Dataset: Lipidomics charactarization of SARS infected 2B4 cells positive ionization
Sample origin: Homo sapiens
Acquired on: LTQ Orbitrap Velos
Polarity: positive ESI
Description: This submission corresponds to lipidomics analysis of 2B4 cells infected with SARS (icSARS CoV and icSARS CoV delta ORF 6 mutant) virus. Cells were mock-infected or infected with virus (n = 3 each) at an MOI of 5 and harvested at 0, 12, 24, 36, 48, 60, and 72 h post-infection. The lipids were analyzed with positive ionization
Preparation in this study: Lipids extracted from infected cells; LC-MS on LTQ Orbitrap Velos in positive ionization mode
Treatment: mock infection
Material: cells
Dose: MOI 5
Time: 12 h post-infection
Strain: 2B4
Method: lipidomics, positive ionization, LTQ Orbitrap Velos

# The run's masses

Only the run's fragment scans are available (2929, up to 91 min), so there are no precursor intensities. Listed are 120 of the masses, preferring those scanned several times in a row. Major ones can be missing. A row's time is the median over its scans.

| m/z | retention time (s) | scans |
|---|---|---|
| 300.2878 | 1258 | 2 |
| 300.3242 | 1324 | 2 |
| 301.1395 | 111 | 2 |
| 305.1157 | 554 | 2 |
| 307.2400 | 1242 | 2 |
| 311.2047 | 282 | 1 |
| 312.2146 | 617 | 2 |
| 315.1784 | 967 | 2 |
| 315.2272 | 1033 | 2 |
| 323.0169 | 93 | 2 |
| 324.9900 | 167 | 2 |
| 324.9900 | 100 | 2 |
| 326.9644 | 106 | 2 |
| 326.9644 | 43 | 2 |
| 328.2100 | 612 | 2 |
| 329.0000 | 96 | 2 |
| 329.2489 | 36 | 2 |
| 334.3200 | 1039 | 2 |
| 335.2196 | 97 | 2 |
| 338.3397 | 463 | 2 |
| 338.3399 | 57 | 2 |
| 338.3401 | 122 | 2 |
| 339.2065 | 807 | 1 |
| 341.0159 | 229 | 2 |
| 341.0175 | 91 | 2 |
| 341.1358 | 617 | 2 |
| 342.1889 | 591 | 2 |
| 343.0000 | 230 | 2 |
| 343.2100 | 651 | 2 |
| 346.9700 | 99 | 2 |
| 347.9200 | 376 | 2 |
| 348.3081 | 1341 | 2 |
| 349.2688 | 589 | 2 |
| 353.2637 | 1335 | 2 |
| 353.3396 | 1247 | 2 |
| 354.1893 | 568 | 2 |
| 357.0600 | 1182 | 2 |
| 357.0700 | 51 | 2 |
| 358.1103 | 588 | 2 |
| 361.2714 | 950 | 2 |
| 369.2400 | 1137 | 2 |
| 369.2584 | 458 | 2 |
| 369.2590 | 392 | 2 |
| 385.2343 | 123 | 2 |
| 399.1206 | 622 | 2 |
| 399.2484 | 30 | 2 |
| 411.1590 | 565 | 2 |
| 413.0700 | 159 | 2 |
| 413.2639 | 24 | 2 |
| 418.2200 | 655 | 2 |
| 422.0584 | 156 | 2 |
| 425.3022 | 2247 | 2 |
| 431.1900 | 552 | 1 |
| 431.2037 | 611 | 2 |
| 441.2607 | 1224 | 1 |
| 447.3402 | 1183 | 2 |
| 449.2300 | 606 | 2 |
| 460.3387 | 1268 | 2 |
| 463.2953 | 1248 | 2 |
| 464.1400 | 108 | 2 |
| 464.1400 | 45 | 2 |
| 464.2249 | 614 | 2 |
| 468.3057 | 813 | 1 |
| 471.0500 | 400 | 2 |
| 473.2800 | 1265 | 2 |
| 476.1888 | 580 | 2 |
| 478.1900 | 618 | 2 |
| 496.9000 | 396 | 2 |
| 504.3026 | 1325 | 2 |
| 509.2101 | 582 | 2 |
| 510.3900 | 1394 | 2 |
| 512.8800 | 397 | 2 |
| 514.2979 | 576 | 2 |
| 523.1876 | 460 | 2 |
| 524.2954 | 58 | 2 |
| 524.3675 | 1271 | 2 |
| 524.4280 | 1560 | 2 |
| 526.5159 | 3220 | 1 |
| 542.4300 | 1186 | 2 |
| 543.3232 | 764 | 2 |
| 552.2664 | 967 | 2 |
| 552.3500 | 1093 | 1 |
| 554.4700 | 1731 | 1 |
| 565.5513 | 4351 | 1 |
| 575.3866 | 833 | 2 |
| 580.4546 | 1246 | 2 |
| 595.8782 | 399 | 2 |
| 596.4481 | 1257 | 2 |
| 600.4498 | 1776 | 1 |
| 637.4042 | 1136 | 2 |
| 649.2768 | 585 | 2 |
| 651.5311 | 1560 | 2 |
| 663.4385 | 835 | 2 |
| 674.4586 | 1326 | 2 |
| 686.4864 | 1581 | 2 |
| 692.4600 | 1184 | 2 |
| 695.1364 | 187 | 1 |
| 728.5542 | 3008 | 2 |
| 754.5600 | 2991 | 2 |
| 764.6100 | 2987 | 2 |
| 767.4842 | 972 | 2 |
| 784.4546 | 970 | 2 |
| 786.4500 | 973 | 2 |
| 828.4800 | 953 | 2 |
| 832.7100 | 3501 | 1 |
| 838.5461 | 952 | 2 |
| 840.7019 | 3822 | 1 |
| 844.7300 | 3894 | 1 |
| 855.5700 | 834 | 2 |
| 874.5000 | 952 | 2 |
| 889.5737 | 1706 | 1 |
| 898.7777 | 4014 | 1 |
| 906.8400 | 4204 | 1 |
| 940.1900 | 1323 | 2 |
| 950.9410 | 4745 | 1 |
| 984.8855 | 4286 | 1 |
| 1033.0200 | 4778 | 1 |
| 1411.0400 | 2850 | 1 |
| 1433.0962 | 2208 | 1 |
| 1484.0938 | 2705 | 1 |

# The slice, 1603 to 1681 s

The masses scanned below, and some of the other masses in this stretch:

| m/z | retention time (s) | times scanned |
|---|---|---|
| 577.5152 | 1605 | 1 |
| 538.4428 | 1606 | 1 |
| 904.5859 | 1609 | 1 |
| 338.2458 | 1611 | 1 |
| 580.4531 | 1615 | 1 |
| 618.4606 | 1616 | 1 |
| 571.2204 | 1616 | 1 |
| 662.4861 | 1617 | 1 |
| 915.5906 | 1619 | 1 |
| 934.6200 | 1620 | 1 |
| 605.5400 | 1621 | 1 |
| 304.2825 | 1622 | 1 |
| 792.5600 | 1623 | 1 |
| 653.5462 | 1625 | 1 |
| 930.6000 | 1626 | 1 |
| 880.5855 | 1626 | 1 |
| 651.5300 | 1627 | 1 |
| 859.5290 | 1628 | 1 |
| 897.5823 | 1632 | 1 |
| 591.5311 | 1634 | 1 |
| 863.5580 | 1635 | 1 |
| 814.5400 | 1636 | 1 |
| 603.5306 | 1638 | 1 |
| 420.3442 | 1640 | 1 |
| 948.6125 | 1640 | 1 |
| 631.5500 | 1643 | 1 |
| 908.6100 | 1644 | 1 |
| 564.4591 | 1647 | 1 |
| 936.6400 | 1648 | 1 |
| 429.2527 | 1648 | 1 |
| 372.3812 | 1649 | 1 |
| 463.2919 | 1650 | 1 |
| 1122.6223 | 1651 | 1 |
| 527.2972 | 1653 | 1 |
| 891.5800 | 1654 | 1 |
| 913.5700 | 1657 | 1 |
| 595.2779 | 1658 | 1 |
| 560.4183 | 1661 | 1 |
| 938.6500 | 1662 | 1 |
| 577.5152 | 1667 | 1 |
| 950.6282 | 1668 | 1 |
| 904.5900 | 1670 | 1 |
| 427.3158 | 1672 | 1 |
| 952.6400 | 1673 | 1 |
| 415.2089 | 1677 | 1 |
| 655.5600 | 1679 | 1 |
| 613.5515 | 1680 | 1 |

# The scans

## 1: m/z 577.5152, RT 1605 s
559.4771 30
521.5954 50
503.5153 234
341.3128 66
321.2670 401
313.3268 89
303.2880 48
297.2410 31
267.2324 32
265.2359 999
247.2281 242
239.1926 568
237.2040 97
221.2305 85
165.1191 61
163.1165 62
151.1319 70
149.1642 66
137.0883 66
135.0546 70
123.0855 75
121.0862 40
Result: The ion is C37H69O4+. A better scan would help confirm this.

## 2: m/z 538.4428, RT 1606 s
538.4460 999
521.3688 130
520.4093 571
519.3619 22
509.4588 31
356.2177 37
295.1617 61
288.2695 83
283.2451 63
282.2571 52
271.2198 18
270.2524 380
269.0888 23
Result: Best ion formula, uncertain: C32H60NO5+. A better scan would help confirm this. (p = 0.82).
Annotated peaks: 538.4460 precursor; 288.2695 C20H34N+

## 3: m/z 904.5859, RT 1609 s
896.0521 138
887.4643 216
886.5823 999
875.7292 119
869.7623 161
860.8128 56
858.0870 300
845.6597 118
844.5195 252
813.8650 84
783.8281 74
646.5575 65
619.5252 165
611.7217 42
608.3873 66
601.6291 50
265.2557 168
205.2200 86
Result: Best ion formula, uncertain: C47H87NO13P+. A better scan would help confirm this.

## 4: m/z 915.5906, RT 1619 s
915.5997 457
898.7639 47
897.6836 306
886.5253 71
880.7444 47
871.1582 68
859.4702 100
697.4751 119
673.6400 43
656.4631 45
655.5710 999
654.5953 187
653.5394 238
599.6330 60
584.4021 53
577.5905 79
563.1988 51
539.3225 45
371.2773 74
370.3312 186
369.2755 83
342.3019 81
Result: Tentatively the lipid PI 40:4 (C49H87O13P, [M+H]+). (p = 0.69).
Annotated peaks: 915.5997 precursor; 577.5905 C39H77O2+; 539.3225 C29H47O9+; 371.2773 C21H39O5+

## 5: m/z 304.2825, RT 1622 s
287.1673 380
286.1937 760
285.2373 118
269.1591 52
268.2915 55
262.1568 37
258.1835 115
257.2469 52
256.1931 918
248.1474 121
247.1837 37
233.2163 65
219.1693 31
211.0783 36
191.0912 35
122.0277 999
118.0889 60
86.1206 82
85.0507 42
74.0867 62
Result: The ion is C17H38NO3+. A better scan would help confirm this. Much of the strong signal is not assigned to this ion.

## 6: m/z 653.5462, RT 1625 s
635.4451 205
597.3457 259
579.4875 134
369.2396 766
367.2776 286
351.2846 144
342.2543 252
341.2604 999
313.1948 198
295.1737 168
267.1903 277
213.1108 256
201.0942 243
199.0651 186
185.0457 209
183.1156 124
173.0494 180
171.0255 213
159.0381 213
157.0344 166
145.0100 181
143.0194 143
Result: Best ion formula, uncertain: C43H73O4+. A better scan would help confirm this. Much of the strong signal is not assigned to this ion.

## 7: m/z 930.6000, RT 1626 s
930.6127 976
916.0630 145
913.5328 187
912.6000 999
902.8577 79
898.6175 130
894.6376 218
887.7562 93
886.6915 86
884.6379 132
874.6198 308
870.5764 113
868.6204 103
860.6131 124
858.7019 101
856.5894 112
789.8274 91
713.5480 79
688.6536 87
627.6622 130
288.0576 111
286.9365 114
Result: Best ion formula, uncertain: C49H89NO13P+. A better scan would help confirm this.

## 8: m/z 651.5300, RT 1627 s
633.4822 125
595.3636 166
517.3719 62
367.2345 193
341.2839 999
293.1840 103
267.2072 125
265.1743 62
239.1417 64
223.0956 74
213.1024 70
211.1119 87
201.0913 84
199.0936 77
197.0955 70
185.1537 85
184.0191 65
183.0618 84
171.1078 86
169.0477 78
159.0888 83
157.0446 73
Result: Ion C43H71O4+, likely [M+H-H2O]+ of C43H72O5; structure open. (p = 0.88). Likely class: Glycerolipids. A better scan would help confirm this.
Annotated peaks: 341.2839 C24H37O+; 267.2072 C20H27+; 239.1417 C17H19O+; 223.0956 C12H15O4+; 211.1119 C15H15O+; 201.0913 C13H13O2+; 199.0936 C10H15O4+; 197.0955 C14H13O+; 185.1537 C11H21O2+; 169.0477 C8H9O4+

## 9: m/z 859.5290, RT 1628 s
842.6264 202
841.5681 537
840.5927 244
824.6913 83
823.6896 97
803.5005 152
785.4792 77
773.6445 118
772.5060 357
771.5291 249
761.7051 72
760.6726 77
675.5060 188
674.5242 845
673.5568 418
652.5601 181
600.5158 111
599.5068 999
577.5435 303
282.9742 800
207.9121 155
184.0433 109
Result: Best ion formula, uncertain: C45H80O13P+. (p = 0.57).
Annotated peaks: 803.5005 C42H76O12P+

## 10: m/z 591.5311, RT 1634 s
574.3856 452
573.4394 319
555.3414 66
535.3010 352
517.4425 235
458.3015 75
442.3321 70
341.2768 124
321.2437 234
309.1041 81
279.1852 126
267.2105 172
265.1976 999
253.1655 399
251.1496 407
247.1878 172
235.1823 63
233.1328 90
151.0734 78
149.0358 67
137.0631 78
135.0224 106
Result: Best ion formula, uncertain: C38H71O4+. A better scan would help confirm this.

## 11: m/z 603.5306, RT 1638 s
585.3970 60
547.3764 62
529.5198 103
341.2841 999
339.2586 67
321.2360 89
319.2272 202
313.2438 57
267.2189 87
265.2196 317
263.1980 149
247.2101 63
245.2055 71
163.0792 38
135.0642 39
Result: Best ion formula, uncertain: C39H71O4+. A better scan would help confirm this.

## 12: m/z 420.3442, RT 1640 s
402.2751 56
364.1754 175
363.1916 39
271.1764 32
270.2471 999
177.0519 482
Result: Best ion formula, uncertain: C26H46NO3+. A better scan would help confirm this. Much of the strong signal is not assigned to this ion.

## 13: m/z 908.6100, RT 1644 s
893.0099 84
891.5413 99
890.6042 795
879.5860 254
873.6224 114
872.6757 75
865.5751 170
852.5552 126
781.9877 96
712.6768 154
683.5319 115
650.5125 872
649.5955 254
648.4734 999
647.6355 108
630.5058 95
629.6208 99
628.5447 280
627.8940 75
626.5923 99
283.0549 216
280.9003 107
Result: Best ion formula, uncertain: C47H91NO13P+. This ion alone may not settle the call. (p = 0.58).
Annotated peaks: 890.6042 C47H89NO12P+; 879.5860 C46H88O13P+; 865.5751 C45H86O13P+; 852.5552 C43H83NO13P+; 647.6355 C43H83O3+; 629.6208 C43H81O2+

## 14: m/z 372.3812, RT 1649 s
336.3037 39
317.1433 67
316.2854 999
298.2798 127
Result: Best ion formula, uncertain: C23H50NO2+. A better scan would help confirm this. Much of the strong signal is not assigned to this ion.

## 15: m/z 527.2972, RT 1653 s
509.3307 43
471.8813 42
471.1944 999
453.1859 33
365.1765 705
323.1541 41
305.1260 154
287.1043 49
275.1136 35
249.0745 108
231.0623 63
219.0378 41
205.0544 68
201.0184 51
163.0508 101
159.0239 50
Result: Best ion formula, uncertain: C31H43O7+. A better scan would help confirm this. Much of the strong signal is not assigned to this ion.

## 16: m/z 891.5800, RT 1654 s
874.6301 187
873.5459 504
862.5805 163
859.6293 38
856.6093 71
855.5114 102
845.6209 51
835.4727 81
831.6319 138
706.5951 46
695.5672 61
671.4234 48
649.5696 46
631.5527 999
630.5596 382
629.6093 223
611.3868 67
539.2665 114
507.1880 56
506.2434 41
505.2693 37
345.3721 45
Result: Tentatively the lipid PI 38:2 (C47H87O13P, [M+H]+). This ion alone may not settle the call. (p = 0.67).
Annotated peaks: 671.4234 C36H64O9P+; 611.3868 C30H60O10P+

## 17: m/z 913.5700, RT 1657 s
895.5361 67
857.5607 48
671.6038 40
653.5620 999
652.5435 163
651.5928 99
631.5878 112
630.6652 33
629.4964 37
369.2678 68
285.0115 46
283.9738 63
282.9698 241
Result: Probably PI 38:2, C47H87O13P, as [M+Na]+. A better scan would help confirm this. (p = 0.74)

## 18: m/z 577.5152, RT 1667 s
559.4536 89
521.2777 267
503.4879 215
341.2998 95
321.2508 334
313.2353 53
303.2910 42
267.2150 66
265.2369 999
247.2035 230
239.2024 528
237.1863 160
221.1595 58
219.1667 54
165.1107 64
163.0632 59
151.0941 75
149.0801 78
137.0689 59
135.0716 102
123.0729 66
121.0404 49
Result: Best ion formula, uncertain: C37H69O4+. A better scan would help confirm this.

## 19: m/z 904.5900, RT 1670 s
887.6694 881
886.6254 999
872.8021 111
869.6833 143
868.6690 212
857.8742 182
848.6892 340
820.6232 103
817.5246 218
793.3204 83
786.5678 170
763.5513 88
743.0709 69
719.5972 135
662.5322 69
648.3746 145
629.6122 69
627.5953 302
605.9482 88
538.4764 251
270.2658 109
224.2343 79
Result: Best ion formula, uncertain: C47H87NO13P+. A better scan would help confirm this. Much of the strong signal is not assigned to this ion.

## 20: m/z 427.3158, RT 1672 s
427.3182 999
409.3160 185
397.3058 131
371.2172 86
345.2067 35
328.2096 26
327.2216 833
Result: Mass differences fit CH2O to 397.3058. Formula candidates: C23H43N2O5+, score 0.24.

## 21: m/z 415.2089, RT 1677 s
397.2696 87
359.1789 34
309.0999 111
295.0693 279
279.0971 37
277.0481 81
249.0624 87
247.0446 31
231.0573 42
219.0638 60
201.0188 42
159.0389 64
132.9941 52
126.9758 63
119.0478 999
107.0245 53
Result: Ion C24H31O6+, likely [M+H]+ of C24H30O6; structure open. A better scan would help confirm this. (p = 0.89).
Annotated peaks: 219.0638 C12H11O4+; 119.0478 C8H7O+
Ranked candidates for C24H30O6 [M+H]+: Dimethyldibenzylidene sorbitol, Cc1ccc(C2OC3COC(c4ccc(C)c(C)c4)OC3C(C(O)CO)O2)cc1C 0.07; Cc1ccc(C2OC3COC(c4ccc(C)cc4C)OC3C(C(O)CO)O2)c(C)c1 0.03; something else 0.90

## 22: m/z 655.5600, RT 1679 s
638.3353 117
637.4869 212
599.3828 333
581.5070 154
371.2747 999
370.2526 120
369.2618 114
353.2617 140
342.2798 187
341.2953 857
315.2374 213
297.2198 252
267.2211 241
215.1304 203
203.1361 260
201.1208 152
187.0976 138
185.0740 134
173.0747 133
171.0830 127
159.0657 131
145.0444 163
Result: Best ion formula, uncertain: C43H75O4+. A better scan would help confirm this. Much of the strong signal is not assigned to this ion.

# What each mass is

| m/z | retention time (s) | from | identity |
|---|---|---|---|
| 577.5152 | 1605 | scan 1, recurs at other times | probably C37H69O4+ (perhaps background, or a peak's tail) |
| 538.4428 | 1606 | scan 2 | tentatively C32H60NO5+ |
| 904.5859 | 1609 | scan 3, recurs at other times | tentatively C47H87NO13P+ (perhaps background, or a peak's tail) |
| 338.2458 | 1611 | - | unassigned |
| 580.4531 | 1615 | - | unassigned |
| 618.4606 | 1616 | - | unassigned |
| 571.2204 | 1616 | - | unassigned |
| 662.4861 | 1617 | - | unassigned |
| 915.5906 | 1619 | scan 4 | tentatively PI 40:4, C49H87O13P [M+H]+ |
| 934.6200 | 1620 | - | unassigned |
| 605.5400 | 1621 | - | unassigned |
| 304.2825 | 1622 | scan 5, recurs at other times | probably C17H38NO3+ (the spectrum may be mixed) (perhaps background, or a peak's tail) |
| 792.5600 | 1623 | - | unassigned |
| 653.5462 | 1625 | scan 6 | tentatively C43H73O4+ (the spectrum may be mixed) |
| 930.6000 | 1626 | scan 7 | tentatively C49H89NO13P+ |
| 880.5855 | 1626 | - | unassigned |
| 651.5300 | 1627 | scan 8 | probably C43H72O5 [M+H-H2O]+ |
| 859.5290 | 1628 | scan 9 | tentatively C45H80O13P+ |
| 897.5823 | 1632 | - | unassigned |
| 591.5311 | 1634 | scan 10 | tentatively C38H71O4+ |
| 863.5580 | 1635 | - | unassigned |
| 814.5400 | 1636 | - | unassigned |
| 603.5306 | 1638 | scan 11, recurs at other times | tentatively C39H71O4+ (perhaps background, or a peak's tail) |
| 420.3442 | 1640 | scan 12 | tentatively C26H46NO3+ (the spectrum may be mixed) |
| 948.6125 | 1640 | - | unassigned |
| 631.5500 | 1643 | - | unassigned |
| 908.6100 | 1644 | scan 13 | tentatively C47H91NO13P+ |
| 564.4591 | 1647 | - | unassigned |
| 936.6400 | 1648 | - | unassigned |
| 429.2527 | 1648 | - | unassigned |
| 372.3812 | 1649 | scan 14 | tentatively C23H50NO2+ (the spectrum may be mixed) |
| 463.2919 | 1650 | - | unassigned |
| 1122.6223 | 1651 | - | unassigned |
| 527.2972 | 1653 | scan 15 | tentatively C31H43O7+ (the spectrum may be mixed) |
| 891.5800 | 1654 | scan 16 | tentatively PI 38:2, C47H87O13P [M+H]+ |
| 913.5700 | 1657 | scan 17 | likely PI 38:2, C47H87O13P [M+Na]+ |
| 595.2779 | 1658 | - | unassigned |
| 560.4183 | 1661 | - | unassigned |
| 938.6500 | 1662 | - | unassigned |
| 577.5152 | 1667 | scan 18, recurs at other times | tentatively C37H69O4+ (perhaps background, or a peak's tail) |
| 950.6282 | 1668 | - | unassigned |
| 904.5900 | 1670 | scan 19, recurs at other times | tentatively C47H87NO13P+ (the spectrum may be mixed) (perhaps background, or a peak's tail) |
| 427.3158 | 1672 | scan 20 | unassigned |
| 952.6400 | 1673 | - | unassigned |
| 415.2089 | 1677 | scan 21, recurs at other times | probably C24H30O6 [M+H]+ (perhaps background, or a peak's tail) |
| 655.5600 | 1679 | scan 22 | tentatively C43H75O4+ (the spectrum may be mixed) |
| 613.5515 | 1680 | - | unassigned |